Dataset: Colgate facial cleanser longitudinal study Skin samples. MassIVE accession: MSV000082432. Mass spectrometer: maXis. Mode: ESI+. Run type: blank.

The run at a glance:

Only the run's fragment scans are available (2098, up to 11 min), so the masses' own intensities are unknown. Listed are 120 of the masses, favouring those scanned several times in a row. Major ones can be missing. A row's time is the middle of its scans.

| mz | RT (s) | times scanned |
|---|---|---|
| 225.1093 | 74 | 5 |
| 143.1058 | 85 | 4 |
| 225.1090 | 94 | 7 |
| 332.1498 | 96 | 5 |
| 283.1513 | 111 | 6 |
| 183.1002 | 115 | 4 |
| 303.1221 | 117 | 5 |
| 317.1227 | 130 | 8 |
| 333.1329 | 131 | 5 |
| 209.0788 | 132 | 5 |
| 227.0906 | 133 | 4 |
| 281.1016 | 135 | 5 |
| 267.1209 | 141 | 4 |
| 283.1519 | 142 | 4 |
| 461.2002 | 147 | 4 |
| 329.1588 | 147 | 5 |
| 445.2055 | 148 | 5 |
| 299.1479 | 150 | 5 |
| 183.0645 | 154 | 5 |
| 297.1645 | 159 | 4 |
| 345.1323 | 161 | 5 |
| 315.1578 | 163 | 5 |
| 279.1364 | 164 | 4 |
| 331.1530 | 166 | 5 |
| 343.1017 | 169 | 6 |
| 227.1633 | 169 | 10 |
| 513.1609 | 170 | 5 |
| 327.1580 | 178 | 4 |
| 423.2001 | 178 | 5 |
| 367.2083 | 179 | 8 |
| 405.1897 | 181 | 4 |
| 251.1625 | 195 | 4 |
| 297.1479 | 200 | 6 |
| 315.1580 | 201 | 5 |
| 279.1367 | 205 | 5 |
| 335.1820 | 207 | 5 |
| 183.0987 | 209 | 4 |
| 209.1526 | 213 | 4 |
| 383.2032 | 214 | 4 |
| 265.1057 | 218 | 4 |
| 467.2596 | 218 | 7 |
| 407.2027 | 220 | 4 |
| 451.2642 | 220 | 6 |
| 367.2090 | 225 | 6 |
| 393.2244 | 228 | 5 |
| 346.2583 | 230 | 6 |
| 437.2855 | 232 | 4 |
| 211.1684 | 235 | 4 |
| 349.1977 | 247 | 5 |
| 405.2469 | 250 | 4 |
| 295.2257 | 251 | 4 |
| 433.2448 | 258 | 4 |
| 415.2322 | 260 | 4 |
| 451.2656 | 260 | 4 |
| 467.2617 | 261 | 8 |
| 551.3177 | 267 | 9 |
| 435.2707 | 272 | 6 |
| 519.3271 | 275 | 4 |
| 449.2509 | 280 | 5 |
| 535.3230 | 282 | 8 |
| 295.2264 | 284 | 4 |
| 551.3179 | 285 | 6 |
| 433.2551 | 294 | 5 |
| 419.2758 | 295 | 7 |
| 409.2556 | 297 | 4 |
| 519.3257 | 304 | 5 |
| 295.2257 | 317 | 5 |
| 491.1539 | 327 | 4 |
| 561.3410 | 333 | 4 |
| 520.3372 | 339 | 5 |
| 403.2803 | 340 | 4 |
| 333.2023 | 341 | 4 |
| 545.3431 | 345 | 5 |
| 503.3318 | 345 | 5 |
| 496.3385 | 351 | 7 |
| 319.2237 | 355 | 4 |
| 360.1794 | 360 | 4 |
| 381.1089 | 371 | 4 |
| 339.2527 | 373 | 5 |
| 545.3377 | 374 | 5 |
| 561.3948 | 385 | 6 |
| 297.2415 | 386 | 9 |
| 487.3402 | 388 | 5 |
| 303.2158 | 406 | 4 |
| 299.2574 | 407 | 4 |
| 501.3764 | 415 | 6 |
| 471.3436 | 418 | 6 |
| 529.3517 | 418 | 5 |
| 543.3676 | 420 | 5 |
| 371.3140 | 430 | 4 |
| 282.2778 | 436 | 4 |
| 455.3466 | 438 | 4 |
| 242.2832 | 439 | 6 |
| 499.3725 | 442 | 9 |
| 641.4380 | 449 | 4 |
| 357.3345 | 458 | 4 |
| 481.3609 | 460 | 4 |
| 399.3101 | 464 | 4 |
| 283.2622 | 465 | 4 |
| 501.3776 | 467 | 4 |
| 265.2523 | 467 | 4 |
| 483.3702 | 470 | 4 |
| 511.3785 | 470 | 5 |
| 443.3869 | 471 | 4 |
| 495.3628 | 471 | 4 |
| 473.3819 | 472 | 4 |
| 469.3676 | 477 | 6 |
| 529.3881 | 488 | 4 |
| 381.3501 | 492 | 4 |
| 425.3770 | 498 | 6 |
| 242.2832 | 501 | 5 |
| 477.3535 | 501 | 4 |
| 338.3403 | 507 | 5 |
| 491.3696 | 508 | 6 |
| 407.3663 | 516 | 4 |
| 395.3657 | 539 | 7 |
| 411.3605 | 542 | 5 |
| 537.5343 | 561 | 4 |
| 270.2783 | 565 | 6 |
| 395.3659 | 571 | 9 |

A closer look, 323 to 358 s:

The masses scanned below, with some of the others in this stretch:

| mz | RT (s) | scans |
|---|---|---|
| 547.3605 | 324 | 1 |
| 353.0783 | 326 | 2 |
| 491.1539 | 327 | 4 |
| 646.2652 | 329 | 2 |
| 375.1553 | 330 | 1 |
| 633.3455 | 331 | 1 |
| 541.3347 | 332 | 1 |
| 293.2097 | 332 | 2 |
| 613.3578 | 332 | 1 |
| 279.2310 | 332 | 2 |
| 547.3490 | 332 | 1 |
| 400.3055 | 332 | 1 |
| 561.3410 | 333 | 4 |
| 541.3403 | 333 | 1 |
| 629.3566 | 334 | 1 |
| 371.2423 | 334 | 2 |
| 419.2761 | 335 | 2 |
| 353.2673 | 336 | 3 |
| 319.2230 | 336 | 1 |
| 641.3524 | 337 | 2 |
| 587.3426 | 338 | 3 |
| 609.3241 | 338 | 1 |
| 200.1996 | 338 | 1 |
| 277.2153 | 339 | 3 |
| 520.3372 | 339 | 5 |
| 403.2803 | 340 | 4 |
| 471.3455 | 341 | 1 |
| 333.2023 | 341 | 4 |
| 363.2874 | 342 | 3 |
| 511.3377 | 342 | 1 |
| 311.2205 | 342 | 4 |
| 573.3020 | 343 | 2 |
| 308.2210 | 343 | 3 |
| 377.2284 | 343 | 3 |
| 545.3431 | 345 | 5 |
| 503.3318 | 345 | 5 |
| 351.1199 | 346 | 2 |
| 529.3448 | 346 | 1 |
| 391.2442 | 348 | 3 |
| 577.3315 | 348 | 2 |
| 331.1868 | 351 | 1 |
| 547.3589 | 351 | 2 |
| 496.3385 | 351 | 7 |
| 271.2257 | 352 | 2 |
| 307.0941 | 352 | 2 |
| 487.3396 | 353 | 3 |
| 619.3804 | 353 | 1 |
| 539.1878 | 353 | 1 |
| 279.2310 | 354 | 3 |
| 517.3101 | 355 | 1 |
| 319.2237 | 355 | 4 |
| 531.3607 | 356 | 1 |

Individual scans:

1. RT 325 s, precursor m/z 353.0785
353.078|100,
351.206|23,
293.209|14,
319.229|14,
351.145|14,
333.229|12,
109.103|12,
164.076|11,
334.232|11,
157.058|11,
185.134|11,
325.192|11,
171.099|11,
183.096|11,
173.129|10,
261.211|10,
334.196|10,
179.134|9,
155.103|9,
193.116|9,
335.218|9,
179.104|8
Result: Ion formula probably C18H18KO5+. Another ion of the same compound would help confirm this. Much of the strong signal is not assigned to this ion.

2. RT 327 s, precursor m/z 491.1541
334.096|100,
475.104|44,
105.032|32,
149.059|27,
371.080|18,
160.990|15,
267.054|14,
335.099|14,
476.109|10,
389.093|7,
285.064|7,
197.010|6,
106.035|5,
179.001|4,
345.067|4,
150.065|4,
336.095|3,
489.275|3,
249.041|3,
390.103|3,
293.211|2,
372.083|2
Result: Ion formula probably C24H27O11+. A better scan would help confirm this. Much of the strong signal is not assigned to this ion.

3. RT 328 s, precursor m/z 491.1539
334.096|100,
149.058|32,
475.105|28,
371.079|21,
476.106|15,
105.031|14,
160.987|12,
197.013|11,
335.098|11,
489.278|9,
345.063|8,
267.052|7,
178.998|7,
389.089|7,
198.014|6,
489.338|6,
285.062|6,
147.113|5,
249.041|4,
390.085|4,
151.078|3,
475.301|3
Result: Ion formula probably C24H27O11+. A better scan would help confirm this. Much of the strong signal is not assigned to this ion.

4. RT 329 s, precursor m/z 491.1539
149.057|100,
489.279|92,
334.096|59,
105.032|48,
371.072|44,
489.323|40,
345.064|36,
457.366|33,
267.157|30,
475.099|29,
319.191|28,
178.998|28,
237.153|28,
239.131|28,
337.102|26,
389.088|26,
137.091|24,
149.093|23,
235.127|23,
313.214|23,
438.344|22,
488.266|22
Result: Ion formula probably C24H27O11+. A better scan would help confirm this. Much of the strong signal is not assigned to this ion.

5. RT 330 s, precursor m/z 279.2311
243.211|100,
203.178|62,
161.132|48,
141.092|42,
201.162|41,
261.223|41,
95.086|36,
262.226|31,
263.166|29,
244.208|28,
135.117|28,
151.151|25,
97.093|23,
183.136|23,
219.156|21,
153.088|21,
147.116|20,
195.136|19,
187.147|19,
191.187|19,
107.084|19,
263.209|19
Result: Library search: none. Formula candidates: C18H31O2+, score 0.78. Assuming C18H31O2+: assigned product ions: 243.211 C18H27+, 203.178 C15H23+, 161.132 C12H17+, 147.116 C11H15+, 135.117 C10H15+, 95.086 C7H11+. Precursor loses 2 H2O to 243.211.

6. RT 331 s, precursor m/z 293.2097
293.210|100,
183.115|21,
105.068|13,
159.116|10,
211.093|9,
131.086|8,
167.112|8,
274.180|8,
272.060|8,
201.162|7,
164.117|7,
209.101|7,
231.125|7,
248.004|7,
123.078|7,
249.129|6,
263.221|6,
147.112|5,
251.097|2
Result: Ion formula probably C18H29O3+. A better scan would help confirm this.

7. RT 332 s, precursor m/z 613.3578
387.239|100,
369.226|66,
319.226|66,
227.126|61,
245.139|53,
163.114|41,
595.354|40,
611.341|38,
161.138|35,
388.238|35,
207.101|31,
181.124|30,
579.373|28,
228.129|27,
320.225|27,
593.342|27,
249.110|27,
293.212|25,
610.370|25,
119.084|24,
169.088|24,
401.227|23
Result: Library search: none. No formula scored well. Precursor loses H2S to 579.373.

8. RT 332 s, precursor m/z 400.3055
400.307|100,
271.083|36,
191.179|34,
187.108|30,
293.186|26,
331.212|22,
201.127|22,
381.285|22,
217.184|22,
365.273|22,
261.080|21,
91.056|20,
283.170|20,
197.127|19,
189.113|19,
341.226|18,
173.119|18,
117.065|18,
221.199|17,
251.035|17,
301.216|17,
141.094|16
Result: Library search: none. No formula scored well.

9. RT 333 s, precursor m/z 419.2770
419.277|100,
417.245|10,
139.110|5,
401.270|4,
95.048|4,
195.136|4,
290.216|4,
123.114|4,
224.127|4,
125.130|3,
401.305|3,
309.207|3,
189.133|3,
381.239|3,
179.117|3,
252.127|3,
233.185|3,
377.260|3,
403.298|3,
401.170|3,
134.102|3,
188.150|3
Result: Ion formula probably C25H39O5+. A better scan would help confirm this.

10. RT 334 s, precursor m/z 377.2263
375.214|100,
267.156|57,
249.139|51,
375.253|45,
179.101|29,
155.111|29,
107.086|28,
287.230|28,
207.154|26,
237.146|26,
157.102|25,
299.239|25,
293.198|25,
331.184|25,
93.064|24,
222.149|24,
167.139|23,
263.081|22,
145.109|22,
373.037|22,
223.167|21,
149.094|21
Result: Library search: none. No formula scored well. Precursor loses C2H6O to 331.184. By mass alone: 107.086 C8H11+.

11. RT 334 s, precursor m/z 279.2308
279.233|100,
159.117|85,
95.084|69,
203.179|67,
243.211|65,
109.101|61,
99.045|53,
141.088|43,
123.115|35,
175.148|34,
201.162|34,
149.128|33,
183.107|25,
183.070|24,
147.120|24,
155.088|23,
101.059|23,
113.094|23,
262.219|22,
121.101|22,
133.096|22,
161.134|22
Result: Ion formula C18H31O2+; adduct and structure open.

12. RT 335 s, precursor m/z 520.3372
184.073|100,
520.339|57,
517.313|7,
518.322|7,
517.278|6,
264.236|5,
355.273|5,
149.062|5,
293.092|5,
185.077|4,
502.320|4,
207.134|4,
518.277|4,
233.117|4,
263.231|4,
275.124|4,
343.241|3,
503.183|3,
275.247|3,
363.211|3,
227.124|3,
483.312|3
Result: Tentatively the lipid LPC 18:2 (C26H50NO7P, [M+H]+). Estimated probability 0.57.
Peak formulas, by exact mass: 520.339: C26H51NO7P+ (precursor); 184.073: C5H15NO4P+

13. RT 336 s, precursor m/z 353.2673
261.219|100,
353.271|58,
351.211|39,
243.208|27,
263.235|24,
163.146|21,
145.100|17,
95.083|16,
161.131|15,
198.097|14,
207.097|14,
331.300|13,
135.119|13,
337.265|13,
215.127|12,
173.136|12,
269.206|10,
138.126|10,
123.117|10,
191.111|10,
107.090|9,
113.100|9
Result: Likely the lipid MG 18:3 (C21H36O4, [M+H]+).

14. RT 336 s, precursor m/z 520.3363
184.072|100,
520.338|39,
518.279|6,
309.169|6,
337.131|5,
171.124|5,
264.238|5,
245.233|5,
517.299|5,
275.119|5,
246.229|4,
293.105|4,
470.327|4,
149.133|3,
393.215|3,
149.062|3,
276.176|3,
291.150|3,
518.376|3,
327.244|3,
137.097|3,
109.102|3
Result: Tentatively the lipid LPC 18:2 (C26H50NO7P, [M+H]+). Estimated probability 0.57.
Peak formulas, by exact mass: 520.338: C26H51NO7P+ (precursor); 184.072: C5H15NO4P+

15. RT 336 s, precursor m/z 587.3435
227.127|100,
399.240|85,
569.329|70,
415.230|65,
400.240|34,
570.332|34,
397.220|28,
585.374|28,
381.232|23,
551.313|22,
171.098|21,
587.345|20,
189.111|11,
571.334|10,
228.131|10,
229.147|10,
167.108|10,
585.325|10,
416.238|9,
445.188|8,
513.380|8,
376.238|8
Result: Ion formula probably C30H51O11+.
Peak formulas, by exact mass: 587.345: C30H51O11+ (precursor); 569.329: C30H49O10+; 415.230: C21H35O8+; 399.240: C21H35O7+; 397.220: C21H33O7+; 227.127: C12H19O4+; 189.111: C9H17O4+

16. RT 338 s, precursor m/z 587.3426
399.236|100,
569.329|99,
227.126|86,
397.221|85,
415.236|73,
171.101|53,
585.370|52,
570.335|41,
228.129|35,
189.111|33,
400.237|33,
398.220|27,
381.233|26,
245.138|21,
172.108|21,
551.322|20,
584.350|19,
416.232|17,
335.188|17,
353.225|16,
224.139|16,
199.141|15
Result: Ion formula probably C30H51O11+.
Peak formulas, by exact mass: 569.329: C30H49O10+; 551.322: C30H47O9+; 399.236: C21H35O7+; 397.221: C21H33O7+; 335.188: C19H27O5+; 245.138: C12H21O5+; 227.126: C12H19O4+; 189.111: C9H17O4+; 171.101: C9H15O3+

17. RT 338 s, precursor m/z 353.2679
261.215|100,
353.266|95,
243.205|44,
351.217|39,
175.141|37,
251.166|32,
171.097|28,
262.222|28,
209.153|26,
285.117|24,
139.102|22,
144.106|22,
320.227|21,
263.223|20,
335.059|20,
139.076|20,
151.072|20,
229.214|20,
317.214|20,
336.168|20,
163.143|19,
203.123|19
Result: Ion formula C21H37O4+; adduct and structure open. A better scan would help confirm this. Much of the strong signal is not assigned to this ion.

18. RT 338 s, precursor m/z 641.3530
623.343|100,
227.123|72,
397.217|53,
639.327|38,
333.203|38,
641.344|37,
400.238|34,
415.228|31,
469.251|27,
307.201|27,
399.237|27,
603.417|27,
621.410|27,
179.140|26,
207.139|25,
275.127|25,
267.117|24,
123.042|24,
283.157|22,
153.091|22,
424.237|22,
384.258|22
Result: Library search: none. Formula candidates: C34H49N4O8+, score 0.15. Precursor loses H2O to 623.343.

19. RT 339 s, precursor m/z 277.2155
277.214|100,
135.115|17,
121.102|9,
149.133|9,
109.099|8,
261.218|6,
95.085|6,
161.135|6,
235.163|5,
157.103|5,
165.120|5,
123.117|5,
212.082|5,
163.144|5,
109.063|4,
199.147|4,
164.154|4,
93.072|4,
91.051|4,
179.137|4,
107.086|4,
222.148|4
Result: Ion formula C18H29O2+; adduct and structure open.

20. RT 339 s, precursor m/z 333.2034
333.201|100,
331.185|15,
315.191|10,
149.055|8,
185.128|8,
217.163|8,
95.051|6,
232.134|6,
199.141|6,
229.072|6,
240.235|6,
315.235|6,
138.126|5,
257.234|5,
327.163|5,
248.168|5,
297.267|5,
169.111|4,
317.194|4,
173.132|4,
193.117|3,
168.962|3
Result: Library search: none. No formula scored well. Precursor loses H2O to 315.191. By mass alone: 173.132 C13H17+.

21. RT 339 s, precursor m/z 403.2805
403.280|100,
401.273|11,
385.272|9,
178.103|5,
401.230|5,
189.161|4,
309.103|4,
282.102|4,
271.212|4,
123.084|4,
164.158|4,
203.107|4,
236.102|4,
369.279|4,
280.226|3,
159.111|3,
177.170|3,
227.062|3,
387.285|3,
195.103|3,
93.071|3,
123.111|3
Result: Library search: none. No formula scored well. Precursor loses H2O to 385.272.

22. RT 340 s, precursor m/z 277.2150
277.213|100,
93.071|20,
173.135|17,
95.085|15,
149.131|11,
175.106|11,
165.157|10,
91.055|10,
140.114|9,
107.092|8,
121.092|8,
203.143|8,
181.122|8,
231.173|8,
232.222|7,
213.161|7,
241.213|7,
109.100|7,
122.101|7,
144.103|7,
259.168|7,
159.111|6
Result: Likely formula C18H28O2 ([M+H]+, ion C18H29O2+).

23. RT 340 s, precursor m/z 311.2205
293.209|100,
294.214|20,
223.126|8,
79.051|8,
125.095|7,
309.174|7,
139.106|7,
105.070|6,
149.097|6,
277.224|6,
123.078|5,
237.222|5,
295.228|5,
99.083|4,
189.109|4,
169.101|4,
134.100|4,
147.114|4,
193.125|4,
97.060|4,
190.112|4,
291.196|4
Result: Likely formula C18H30O4 ([M+H]+, ion C18H31O4+). Estimated probability 0.83.
Peak formulas, by exact mass: 293.209: C18H29O3+; 237.222: C16H29O+; 169.101: C13H13+; 149.097: C10H13O+; 125.095: C8H13O+; 105.070: C8H9+

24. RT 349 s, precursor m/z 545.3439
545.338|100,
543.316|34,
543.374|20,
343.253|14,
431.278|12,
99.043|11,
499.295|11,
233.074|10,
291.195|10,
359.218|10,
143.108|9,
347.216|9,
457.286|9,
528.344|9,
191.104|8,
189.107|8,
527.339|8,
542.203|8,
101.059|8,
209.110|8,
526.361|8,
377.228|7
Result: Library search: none. No formula scored well.

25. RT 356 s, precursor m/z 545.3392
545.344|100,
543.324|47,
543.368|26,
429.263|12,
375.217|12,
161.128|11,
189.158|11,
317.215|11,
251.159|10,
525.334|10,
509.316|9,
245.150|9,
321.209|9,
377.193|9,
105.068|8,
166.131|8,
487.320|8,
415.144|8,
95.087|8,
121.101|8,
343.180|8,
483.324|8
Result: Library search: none. No formula scored well. Precursor loses HF to 525.334, 2 H2O to 509.316. By mass alone: 121.101 C9H13+, 95.087 C7H11+.

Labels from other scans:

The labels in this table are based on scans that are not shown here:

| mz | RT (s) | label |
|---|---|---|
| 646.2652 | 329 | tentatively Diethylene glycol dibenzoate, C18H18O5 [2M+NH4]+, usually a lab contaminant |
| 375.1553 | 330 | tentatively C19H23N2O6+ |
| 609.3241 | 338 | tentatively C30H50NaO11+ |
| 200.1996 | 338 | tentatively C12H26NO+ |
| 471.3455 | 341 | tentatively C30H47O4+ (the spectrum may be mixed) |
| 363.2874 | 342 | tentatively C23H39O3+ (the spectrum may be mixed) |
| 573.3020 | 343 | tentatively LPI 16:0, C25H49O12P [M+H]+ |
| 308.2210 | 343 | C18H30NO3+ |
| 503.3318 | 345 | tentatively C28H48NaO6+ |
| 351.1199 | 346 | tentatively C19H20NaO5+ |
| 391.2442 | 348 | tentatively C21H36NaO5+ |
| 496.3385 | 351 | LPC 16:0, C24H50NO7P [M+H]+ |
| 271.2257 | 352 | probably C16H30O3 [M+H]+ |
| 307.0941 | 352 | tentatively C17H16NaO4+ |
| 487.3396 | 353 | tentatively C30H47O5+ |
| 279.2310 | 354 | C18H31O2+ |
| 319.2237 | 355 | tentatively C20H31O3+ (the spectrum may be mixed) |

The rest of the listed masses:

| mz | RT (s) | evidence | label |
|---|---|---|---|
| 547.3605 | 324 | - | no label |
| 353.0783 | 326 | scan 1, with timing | probably [M+K]+ of the molecule that gives 646.2652 (tentatively Diethylene glycol dibenzoate), usually a lab contaminant |
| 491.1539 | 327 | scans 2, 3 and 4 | tentatively C24H27O11+ (the spectrum may be mixed) |
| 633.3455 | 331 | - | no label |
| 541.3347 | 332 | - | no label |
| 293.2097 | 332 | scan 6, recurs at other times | tentatively C18H29O3+ (perhaps background, or a peak's tail) |
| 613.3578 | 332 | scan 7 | no label |
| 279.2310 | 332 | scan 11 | probably C18H31O2+ |
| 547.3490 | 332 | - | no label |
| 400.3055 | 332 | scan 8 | no label |
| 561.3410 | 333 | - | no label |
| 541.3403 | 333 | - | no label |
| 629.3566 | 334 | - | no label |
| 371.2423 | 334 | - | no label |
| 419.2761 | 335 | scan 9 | tentatively C25H39O5+ |
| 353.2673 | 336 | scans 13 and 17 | likely MG 18:3, C21H36O4 [M+H]+ |
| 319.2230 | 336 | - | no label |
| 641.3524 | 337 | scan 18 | no label |
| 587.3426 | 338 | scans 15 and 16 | tentatively C30H51O11+ |
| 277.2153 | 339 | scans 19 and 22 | probably C18H28O2 [M+H]+ |
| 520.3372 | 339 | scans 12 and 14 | tentatively LPC 18:2, C26H50NO7P [M+H]+ |
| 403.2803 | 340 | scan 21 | no label |
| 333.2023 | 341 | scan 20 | no label |
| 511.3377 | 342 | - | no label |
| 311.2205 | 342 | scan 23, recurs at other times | probably C18H30O4 [M+H]+ (perhaps background, or a peak's tail) |
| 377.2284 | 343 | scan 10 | no label |
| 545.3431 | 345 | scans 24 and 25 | no label |
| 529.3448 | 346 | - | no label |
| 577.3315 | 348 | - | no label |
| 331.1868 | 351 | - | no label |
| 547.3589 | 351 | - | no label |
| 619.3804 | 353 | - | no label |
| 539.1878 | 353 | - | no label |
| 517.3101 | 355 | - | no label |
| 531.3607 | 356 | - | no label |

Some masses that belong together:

- At 329 s, 2 masses probably come from one molecule, tentatively Diethylene glycol dibenzoate (C18H18O5), usually a lab contaminant: 646.2652 [2M+NH4]+ and 353.0783 [M+K]+.